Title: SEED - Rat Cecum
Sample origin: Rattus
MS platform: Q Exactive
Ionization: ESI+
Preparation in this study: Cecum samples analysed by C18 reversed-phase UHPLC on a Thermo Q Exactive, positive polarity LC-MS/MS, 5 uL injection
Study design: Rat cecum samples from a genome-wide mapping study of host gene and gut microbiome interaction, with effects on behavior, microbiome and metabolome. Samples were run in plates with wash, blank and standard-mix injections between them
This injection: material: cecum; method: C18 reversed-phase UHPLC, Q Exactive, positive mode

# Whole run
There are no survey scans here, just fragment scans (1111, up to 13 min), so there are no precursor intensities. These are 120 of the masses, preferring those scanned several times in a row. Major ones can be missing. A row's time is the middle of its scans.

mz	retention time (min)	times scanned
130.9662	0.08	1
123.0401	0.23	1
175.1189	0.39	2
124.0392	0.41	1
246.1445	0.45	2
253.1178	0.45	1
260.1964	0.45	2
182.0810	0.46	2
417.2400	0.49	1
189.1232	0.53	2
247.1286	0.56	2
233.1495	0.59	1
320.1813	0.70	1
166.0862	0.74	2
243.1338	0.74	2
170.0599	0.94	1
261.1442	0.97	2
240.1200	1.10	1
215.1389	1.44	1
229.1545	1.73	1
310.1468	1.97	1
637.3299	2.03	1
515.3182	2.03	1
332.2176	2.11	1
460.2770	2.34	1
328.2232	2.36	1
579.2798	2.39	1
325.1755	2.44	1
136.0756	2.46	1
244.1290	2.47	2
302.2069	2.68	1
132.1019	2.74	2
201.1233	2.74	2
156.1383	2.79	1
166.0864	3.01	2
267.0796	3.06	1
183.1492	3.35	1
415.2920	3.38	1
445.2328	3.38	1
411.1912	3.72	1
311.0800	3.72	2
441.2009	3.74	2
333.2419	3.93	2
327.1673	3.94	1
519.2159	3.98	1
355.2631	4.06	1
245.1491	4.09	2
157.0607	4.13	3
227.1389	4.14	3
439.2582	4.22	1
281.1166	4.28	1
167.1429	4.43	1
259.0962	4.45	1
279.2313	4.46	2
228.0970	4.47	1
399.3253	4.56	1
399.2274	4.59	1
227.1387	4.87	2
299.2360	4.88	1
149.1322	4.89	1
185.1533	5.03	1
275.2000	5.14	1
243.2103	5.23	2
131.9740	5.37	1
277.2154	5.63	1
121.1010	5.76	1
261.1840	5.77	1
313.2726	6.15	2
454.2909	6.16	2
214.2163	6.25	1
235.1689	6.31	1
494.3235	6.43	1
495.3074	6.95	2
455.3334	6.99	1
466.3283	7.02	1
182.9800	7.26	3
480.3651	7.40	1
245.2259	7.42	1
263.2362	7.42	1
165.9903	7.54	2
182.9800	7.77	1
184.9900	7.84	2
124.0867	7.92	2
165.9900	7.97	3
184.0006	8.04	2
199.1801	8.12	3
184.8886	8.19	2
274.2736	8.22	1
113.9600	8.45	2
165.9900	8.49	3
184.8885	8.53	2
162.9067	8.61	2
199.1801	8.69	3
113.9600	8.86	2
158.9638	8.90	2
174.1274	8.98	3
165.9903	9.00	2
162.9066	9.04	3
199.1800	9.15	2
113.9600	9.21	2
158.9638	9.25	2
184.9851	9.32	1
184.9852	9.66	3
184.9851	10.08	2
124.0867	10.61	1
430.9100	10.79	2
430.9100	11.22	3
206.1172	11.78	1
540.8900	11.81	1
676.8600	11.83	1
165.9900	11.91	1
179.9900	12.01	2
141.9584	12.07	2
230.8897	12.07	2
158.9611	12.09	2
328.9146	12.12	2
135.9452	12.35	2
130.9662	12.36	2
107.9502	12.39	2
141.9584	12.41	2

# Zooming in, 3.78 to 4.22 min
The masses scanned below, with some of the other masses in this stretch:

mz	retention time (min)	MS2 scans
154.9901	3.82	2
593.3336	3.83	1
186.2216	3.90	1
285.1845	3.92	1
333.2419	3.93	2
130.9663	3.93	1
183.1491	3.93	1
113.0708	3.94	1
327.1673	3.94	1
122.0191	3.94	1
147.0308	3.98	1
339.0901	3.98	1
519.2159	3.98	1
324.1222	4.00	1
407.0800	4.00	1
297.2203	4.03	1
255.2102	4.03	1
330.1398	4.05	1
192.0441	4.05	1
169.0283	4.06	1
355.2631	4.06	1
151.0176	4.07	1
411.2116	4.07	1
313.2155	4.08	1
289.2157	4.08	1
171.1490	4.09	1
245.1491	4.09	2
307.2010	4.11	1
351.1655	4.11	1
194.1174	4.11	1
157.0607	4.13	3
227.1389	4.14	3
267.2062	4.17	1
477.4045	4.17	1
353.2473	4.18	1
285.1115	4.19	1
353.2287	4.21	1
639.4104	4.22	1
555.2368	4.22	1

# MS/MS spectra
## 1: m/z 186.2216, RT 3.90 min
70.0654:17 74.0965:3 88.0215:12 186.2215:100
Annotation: Ion formula C12H28N+; adduct and structure open.

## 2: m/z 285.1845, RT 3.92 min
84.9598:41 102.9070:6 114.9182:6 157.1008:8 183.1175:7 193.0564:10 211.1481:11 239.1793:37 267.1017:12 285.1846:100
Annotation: Best ion formula, uncertain: C19H25O2+.

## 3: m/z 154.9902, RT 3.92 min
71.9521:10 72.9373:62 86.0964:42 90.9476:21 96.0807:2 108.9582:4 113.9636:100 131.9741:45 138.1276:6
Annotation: Reads as inorganic or metal-containing ion.

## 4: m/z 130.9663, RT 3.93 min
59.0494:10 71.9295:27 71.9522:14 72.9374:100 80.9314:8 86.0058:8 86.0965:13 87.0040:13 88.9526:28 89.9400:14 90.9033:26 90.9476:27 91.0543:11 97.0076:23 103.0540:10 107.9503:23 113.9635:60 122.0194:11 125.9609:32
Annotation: Reads as inorganic or metal-containing ion.

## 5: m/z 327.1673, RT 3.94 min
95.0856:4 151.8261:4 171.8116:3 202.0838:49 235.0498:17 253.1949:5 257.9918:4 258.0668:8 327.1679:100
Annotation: Ion C17H24N2NaO3+, likely [M+Na]+ of C17H24N2O3; structure open. This scan alone may not settle the call.
Assigned peaks: 95.0856: C7H11+; 202.0838: C10H13NNaO2+ loss of C7H11NO; 327.1679: precursor

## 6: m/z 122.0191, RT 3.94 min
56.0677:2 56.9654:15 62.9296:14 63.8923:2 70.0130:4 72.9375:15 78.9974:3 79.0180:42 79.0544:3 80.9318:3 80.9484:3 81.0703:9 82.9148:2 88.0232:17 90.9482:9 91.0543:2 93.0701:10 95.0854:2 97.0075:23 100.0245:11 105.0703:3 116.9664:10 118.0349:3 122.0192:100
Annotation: No formula scored well. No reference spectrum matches.

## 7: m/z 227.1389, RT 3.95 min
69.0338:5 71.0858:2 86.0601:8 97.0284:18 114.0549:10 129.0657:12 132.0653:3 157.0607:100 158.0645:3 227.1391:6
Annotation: Ion C11H19N2O3+, likely [M+H]+ of C11H18N2O3; structure open.
Assigned peaks: 69.0338: C4H5O+ loss of C7H14N2O2; 86.0601: C4H8NO+ loss of C7H11NO2; 97.0284: C5H5O2+ loss of C6H14N2O; 114.0549: C5H8NO2+ loss of C6H11NO; 129.0657: C5H9N2O2+ loss of C6H10O; 157.0607: C6H9N2O3+ loss of C5H10; 227.1391: precursor

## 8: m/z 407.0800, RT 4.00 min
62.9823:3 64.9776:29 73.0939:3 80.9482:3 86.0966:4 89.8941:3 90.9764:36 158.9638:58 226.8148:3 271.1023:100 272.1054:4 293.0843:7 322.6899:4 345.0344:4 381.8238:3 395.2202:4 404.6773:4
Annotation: Reads as inorganic or metal-containing ion.

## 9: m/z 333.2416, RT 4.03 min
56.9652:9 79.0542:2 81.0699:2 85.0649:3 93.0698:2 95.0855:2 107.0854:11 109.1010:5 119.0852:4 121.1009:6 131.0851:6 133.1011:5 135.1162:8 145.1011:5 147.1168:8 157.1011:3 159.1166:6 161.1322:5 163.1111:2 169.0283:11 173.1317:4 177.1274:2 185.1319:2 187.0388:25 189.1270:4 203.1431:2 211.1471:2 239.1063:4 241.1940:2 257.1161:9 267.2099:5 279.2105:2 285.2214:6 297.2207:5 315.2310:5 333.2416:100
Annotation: Ion formula C21H33O3+; adduct and structure open.
Assigned peaks: 79.0542: C6H7+; 81.0699: C6H9+; 85.0649: C5H9O+; 93.0698: C7H9+; 95.0855: C7H11+; 107.0854: C8H11+; 109.1010: C8H13+; 119.0852: C9H11+; 121.1009: C9H13+; 131.0851: C10H11+; 133.1011: C10H13+; 135.1162: C10H15+ loss of C11H18O3; 145.1011: C11H13+ loss of C10H20O3; 147.1168: C11H15+ loss of C10H18O3; 157.1011: C12H13+ loss of C9H20O3; 159.1166: C12H15+ loss of C9H18O3; 161.1322: C12H17+ loss of C9H16O3; 163.1111: C11H15O+ loss of C10H18O2; 173.1317: C13H17+ loss of C8H16O3; 177.1274: C12H17O+ loss of C9H16O2; 185.1319: C14H17+ loss of C7H16O3; 189.1270: C13H17O+ loss of C8H16O2; 203.1431: C14H19O+ loss of C7H14O2; 241.1940: C18H25+ loss of C3H8O3; 267.2099: C20H27+; 279.2105: C21H27+ loss of 3 H2O; 285.2214: C20H29O+ loss of CH4O2; 297.2207: C21H29O+ loss of 2 H2O; 315.2310: C21H31O2+ loss of H2O; 333.2416: precursor

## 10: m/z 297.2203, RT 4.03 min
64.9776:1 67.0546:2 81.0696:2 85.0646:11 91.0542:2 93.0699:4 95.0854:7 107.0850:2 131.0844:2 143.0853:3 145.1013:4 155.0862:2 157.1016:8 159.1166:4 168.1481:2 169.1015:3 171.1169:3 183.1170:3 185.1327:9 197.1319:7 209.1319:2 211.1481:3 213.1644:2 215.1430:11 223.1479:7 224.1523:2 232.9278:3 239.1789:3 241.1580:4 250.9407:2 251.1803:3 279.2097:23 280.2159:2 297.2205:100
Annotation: Ion formula C21H29O+; adduct and structure open.
Assigned peaks: 67.0546: C5H7+; 81.0696: C6H9+; 85.0646: C5H9O+; 91.0542: C7H7+; 93.0699: C7H9+; 95.0854: C7H11+; 107.0850: C8H11+ loss of C13H18O; 143.0853: C11H11+ loss of C10H18O; 145.1013: C11H13+ loss of C10H16O; 155.0862: C12H11+ loss of C9H18O; 157.1016: C12H13+ loss of C9H16O; 159.1166: C12H15+ loss of C9H14O; 169.1015: C13H13+ loss of C8H16O; 171.1169: C13H15+ loss of C8H14O; 183.1170: C14H15+ loss of C7H14O; 185.1327: C14H17+ loss of C7H12O; 197.1319: C15H17+ loss of C6H12O; 209.1319: C16H17+ loss of C5H12O; 211.1481: C16H19+ loss of C5H10O; 213.1644: C16H21+ loss of C5H8O; 215.1430: C15H19O+ loss of C6H10; 223.1479: C17H19+ loss of C4H10O; 239.1789: C18H23+ loss of C3H6O; 241.1580: C17H21O+ loss of C4H8; 279.2097: C21H27+ loss of H2O; 297.2205: precursor

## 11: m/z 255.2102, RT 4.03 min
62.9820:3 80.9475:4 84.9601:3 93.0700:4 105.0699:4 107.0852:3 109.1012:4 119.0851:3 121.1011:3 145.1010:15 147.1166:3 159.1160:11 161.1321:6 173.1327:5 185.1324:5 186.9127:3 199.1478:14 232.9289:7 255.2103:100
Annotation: Ion formula C19H27+; adduct and structure open.
Structure candidates for C19H30O2 [M+H-2H2O]+, most likely first: CC12C=CCC1C1C(O)CC3CC(O)CCC3(C)C1CC2 (0.07); CC12C=CC3C(CCC4CC(O)CCC43C)C1CCC2O (0.05); Cetadiol, CC12CCC3C(CC=C4CC(O)CCC43C)C1CC(O)C2 (0.03); not listed (0.85)
Assigned peaks: 93.0700: C7H9+ loss of C12H18; 105.0699: C8H9+ loss of C11H18; 107.0852: C8H11+ loss of C11H16; 109.1012: C8H13+ loss of C11H14; 119.0851: C9H11+ loss of C10H16; 121.1011: C9H13+ loss of C10H14; 145.1010: C11H13+ loss of C8H14; 147.1166: C11H15+ loss of C8H12; 159.1160: C12H15+ loss of C7H12; 161.1321: C12H17+ loss of C7H10; 173.1327: C13H17+ loss of C6H10; 185.1324: C14H17+ loss of C5H10; 199.1478: C15H19+ loss of C4H8; 255.2103: precursor

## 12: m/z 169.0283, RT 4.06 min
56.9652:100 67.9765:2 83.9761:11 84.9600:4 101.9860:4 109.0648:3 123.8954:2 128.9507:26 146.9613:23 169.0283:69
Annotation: Reads as inorganic or metal-containing ion.

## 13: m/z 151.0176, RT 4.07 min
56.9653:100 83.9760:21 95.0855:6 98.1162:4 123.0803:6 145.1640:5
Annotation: Reads as inorganic or metal-containing ion.

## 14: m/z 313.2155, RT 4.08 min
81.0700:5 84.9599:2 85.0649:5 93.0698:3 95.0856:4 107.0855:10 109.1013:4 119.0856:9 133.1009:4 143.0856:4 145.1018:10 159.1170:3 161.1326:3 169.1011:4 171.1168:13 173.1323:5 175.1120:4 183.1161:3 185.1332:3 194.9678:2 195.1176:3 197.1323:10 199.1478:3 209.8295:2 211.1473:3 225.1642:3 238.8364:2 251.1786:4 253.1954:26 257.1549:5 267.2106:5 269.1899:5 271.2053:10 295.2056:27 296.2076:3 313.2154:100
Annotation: Ion formula C21H29O2+; adduct and structure open.
Assigned peaks: 81.0700: C6H9+; 85.0649: C5H9O+; 93.0698: C7H9+; 95.0856: C7H11+; 107.0855: C8H11+; 109.1013: C8H13+; 119.0856: C9H11+ loss of C12H18O2; 133.1009: C10H13+ loss of C11H16O2; 143.0856: C11H11+ loss of C10H18O2; 145.1018: C11H13+ loss of C10H16O2; 159.1170: C12H15+ loss of C9H14O2; 161.1326: C12H17+ loss of C9H12O2; 169.1011: C13H13+ loss of C8H16O2; 171.1168: C13H15+ loss of C8H14O2; 173.1323: C13H17+ loss of C8H12O2; 175.1120: C12H15O+ loss of C9H14O; 183.1161: C14H15+ loss of C7H14O2; 185.1332: C14H17+ loss of C7H12O2; 195.1176: C15H15+ loss of C6H14O2; 197.1323: C15H17+ loss of C6H12O2; 199.1478: C15H19+ loss of C6H10O2; 211.1473: C16H19+ loss of C5H10O2; 225.1642: C17H21+ loss of C4H8O2; 251.1786: C19H23+ loss of C2H6O2; 253.1954: C19H25+ loss of C2H4O2; 267.2106: C20H27+ loss of CH2O2; 269.1899: C19H25O+ loss of C2H4O; 271.2053: C19H27O+ loss of C2H2O; 295.2056: C21H27O+ loss of H2O; 313.2154: precursor

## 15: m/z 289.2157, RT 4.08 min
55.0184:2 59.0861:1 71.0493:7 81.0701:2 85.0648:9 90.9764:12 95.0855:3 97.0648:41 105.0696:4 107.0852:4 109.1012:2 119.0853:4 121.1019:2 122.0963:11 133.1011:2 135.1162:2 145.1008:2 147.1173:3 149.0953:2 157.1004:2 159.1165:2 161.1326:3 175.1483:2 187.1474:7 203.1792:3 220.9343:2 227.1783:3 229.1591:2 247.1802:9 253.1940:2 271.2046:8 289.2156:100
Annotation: Ion formula C19H29O2+; adduct and structure open.
Assigned peaks: 55.0184: C3H3O+; 71.0493: C4H7O+; 81.0701: C6H9+; 85.0648: C5H9O+; 95.0855: C7H11+ loss of C12H18O2; 97.0648: C6H9O+ loss of C13H20O; 105.0696: C8H9+ loss of C11H20O2; 107.0852: C8H11+ loss of C11H18O2; 109.1012: C8H13+ loss of C11H16O2; 119.0853: C9H11+ loss of C10H18O2; 121.1019: C9H13+ loss of C10H16O2; 133.1011: C10H13+ loss of C9H16O2; 145.1008: C11H13+ loss of C8H16O2; 147.1173: C11H15+ loss of C8H14O2; 149.0953: C10H13O+ loss of C9H16O; 157.1004: C12H13+ loss of C7H16O2; 159.1165: C12H15+ loss of C7H14O2; 161.1326: C12H17+ loss of C7H12O2; 175.1483: C13H19+ loss of C6H10O2; 187.1474: C14H19+ loss of C5H10O2; 203.1792: C15H23+ loss of C4H6O2; 227.1783: C17H23+ loss of C2H6O2; 229.1591: C16H21O+ loss of C3H8O; 253.1940: C19H25+ loss of 2 H2O; 271.2046: C19H27O+ loss of H2O; 289.2156: precursor

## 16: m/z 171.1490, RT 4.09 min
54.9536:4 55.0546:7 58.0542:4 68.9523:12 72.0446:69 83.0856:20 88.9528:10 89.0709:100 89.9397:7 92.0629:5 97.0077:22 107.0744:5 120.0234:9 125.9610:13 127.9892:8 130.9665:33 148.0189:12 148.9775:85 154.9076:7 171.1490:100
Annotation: [M+H]+ of C9H18N2O; best candidate, uncertain: 3-Cyclohexyl-1,1-dimethylurea, CN(C)C(=O)NC1CCCCC1.
Structure candidates for C9H18N2O [M+H]+, most likely first: 3-Cyclohexyl-1,1-dimethylurea, CN(C)C(=O)NC1CCCCC1 (0.58); not listed (0.42)
Assigned peaks: 55.0546: C4H7+ loss of C5H12N2O; 72.0446: C3H6NO+ loss of C6H13N; 83.0856: C6H11+ loss of C3H8N2O; 89.0709: C3H9N2O+ loss of C6H10; 171.1490: precursor

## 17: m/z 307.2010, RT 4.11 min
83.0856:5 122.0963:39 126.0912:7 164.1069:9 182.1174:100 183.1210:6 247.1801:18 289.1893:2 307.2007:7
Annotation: Best ion formula, uncertain: C17H27N2O3+.
Assigned peaks: 83.0856: C6H11+; 122.0963: C8H12N+ loss of C9H15NO3; 126.0912: C7H12NO+ loss of C10H15NO2; 164.1069: C10H14NO+ loss of C7H13NO2; 182.1174: C10H16NO2+ loss of C7H11NO; 247.1801: C15H23N2O+ loss of C2H4O2; 307.2007: precursor

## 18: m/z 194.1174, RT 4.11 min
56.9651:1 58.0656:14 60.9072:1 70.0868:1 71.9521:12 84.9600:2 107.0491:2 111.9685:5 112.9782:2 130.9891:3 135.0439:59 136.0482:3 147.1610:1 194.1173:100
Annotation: Ion C11H16NO2+, likely [M]+ of C11H16NO2; structure open.
Structure candidates for C11H16NO2 [M]+, most likely first: (4-carboxyphenyl)methyl-trimethylazanium, C[N+](C)(C)Cc1ccc(C(=O)O)cc1 (0.48); (3-carboxyphenyl)methyl-trimethylazanium, C[N+](C)(C)Cc1cccc(C(=O)O)c1 (0.03); not listed (0.49)
Assigned peaks: 58.0656: C3H8N+ loss of C8H8O2; 135.0439: C8H7O2+ loss of C3H9N; 194.1173: precursor

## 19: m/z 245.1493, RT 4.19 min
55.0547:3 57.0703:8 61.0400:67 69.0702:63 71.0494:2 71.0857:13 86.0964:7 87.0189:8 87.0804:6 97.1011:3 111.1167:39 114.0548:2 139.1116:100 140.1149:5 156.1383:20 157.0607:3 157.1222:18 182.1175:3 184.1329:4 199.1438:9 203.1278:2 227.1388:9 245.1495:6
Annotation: [M+H]+ of C11H20N2O4; best candidate, uncertain: 2-(carbamoylcarbamoyl)-2-ethyl-3-methylhexanoic acid, CCCC(C)C(CC)(C(=O)O)C(=O)NC(N)=O.
Structure candidates for C11H20N2O4 [M+H]+, most likely first: 2-(carbamoylcarbamoyl)-2-ethyl-3-methylhexanoic acid, CCCC(C)C(CC)(C(=O)O)C(=O)NC(N)=O (0.67); not listed (0.33)
Assigned peaks: 57.0703: C4H9+ loss of C7H12N2O4; 69.0702: C5H9+ loss of C6H12N2O4; 71.0857: C5H11+ loss of C6H10N2O4; 86.0964: C5H12N+ loss of C6H9NO4; 87.0189: C2H3N2O2+ loss of C9H18O2; 87.0804: C5H11O+ loss of C6H10N2O3; 111.1167: C8H15+ loss of C3H6N2O4; 139.1116: C9H15O+ loss of C2H6N2O3; 156.1383: C9H18NO+ loss of C2H3NO3; 157.1222: C9H17O2+ loss of C2H4N2O2; 199.1438: C10H19N2O2+ loss of CH2O2; 227.1388: C11H19N2O3+ loss of H2O; 245.1495: precursor

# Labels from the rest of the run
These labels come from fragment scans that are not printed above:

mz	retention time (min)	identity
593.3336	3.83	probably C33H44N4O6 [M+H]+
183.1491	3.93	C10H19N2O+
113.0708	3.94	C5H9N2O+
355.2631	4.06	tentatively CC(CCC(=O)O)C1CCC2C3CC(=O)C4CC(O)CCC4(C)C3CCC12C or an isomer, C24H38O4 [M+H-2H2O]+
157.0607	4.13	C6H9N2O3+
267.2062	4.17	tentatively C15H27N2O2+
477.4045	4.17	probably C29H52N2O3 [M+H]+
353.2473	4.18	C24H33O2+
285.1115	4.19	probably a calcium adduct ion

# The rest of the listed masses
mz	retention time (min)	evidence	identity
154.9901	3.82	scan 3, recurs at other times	probably an inorganic or metal-containing ion (perhaps background, or a peak's tail)
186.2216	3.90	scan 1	probably C12H28N+
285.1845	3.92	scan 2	tentatively C19H25O2+
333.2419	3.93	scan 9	C21H33O3+
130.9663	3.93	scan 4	probably an inorganic or metal-containing ion
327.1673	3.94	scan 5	probably C17H24N2O3 [M+Na]+
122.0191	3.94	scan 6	unassigned
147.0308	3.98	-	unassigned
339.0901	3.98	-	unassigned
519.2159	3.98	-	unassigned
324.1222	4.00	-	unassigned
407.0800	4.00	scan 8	probably an inorganic or metal-containing ion
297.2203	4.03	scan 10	C21H29O+
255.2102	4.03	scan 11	C19H27+
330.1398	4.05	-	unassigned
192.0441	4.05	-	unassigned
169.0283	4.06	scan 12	probably an inorganic or metal-containing ion
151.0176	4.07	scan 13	probably an inorganic or metal-containing ion
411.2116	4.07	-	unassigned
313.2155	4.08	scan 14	C21H29O2+
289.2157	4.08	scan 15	C19H29O2+
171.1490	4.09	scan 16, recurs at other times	tentatively 3-Cyclohexyl-1,1-dimethylurea, C9H18N2O [M+H]+ (perhaps background, or a peak's tail)
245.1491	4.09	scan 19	tentatively 2-(carbamoylcarbamoyl)-2-ethyl-3-methylhexanoic acid, C11H20N2O4 [M+H]+
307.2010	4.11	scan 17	tentatively C17H27N2O3+
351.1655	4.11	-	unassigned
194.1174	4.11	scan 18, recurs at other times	probably C11H16NO2 [M]+ (perhaps background, or a peak's tail)
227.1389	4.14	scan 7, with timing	probably [M+H-H2O]+ of the molecule that gives 245.1491 (C11H20N2O4)
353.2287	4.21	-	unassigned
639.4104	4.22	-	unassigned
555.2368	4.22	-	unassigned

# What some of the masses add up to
- At 4.09 min, 2 masses probably come from one molecule, tentatively 2-(carbamoylcarbamoyl)-2-ethyl-3-methylhexanoic acid (C11H20N2O4): 245.1491 [M+H]+ and 227.1389 [M+H-H2O]+.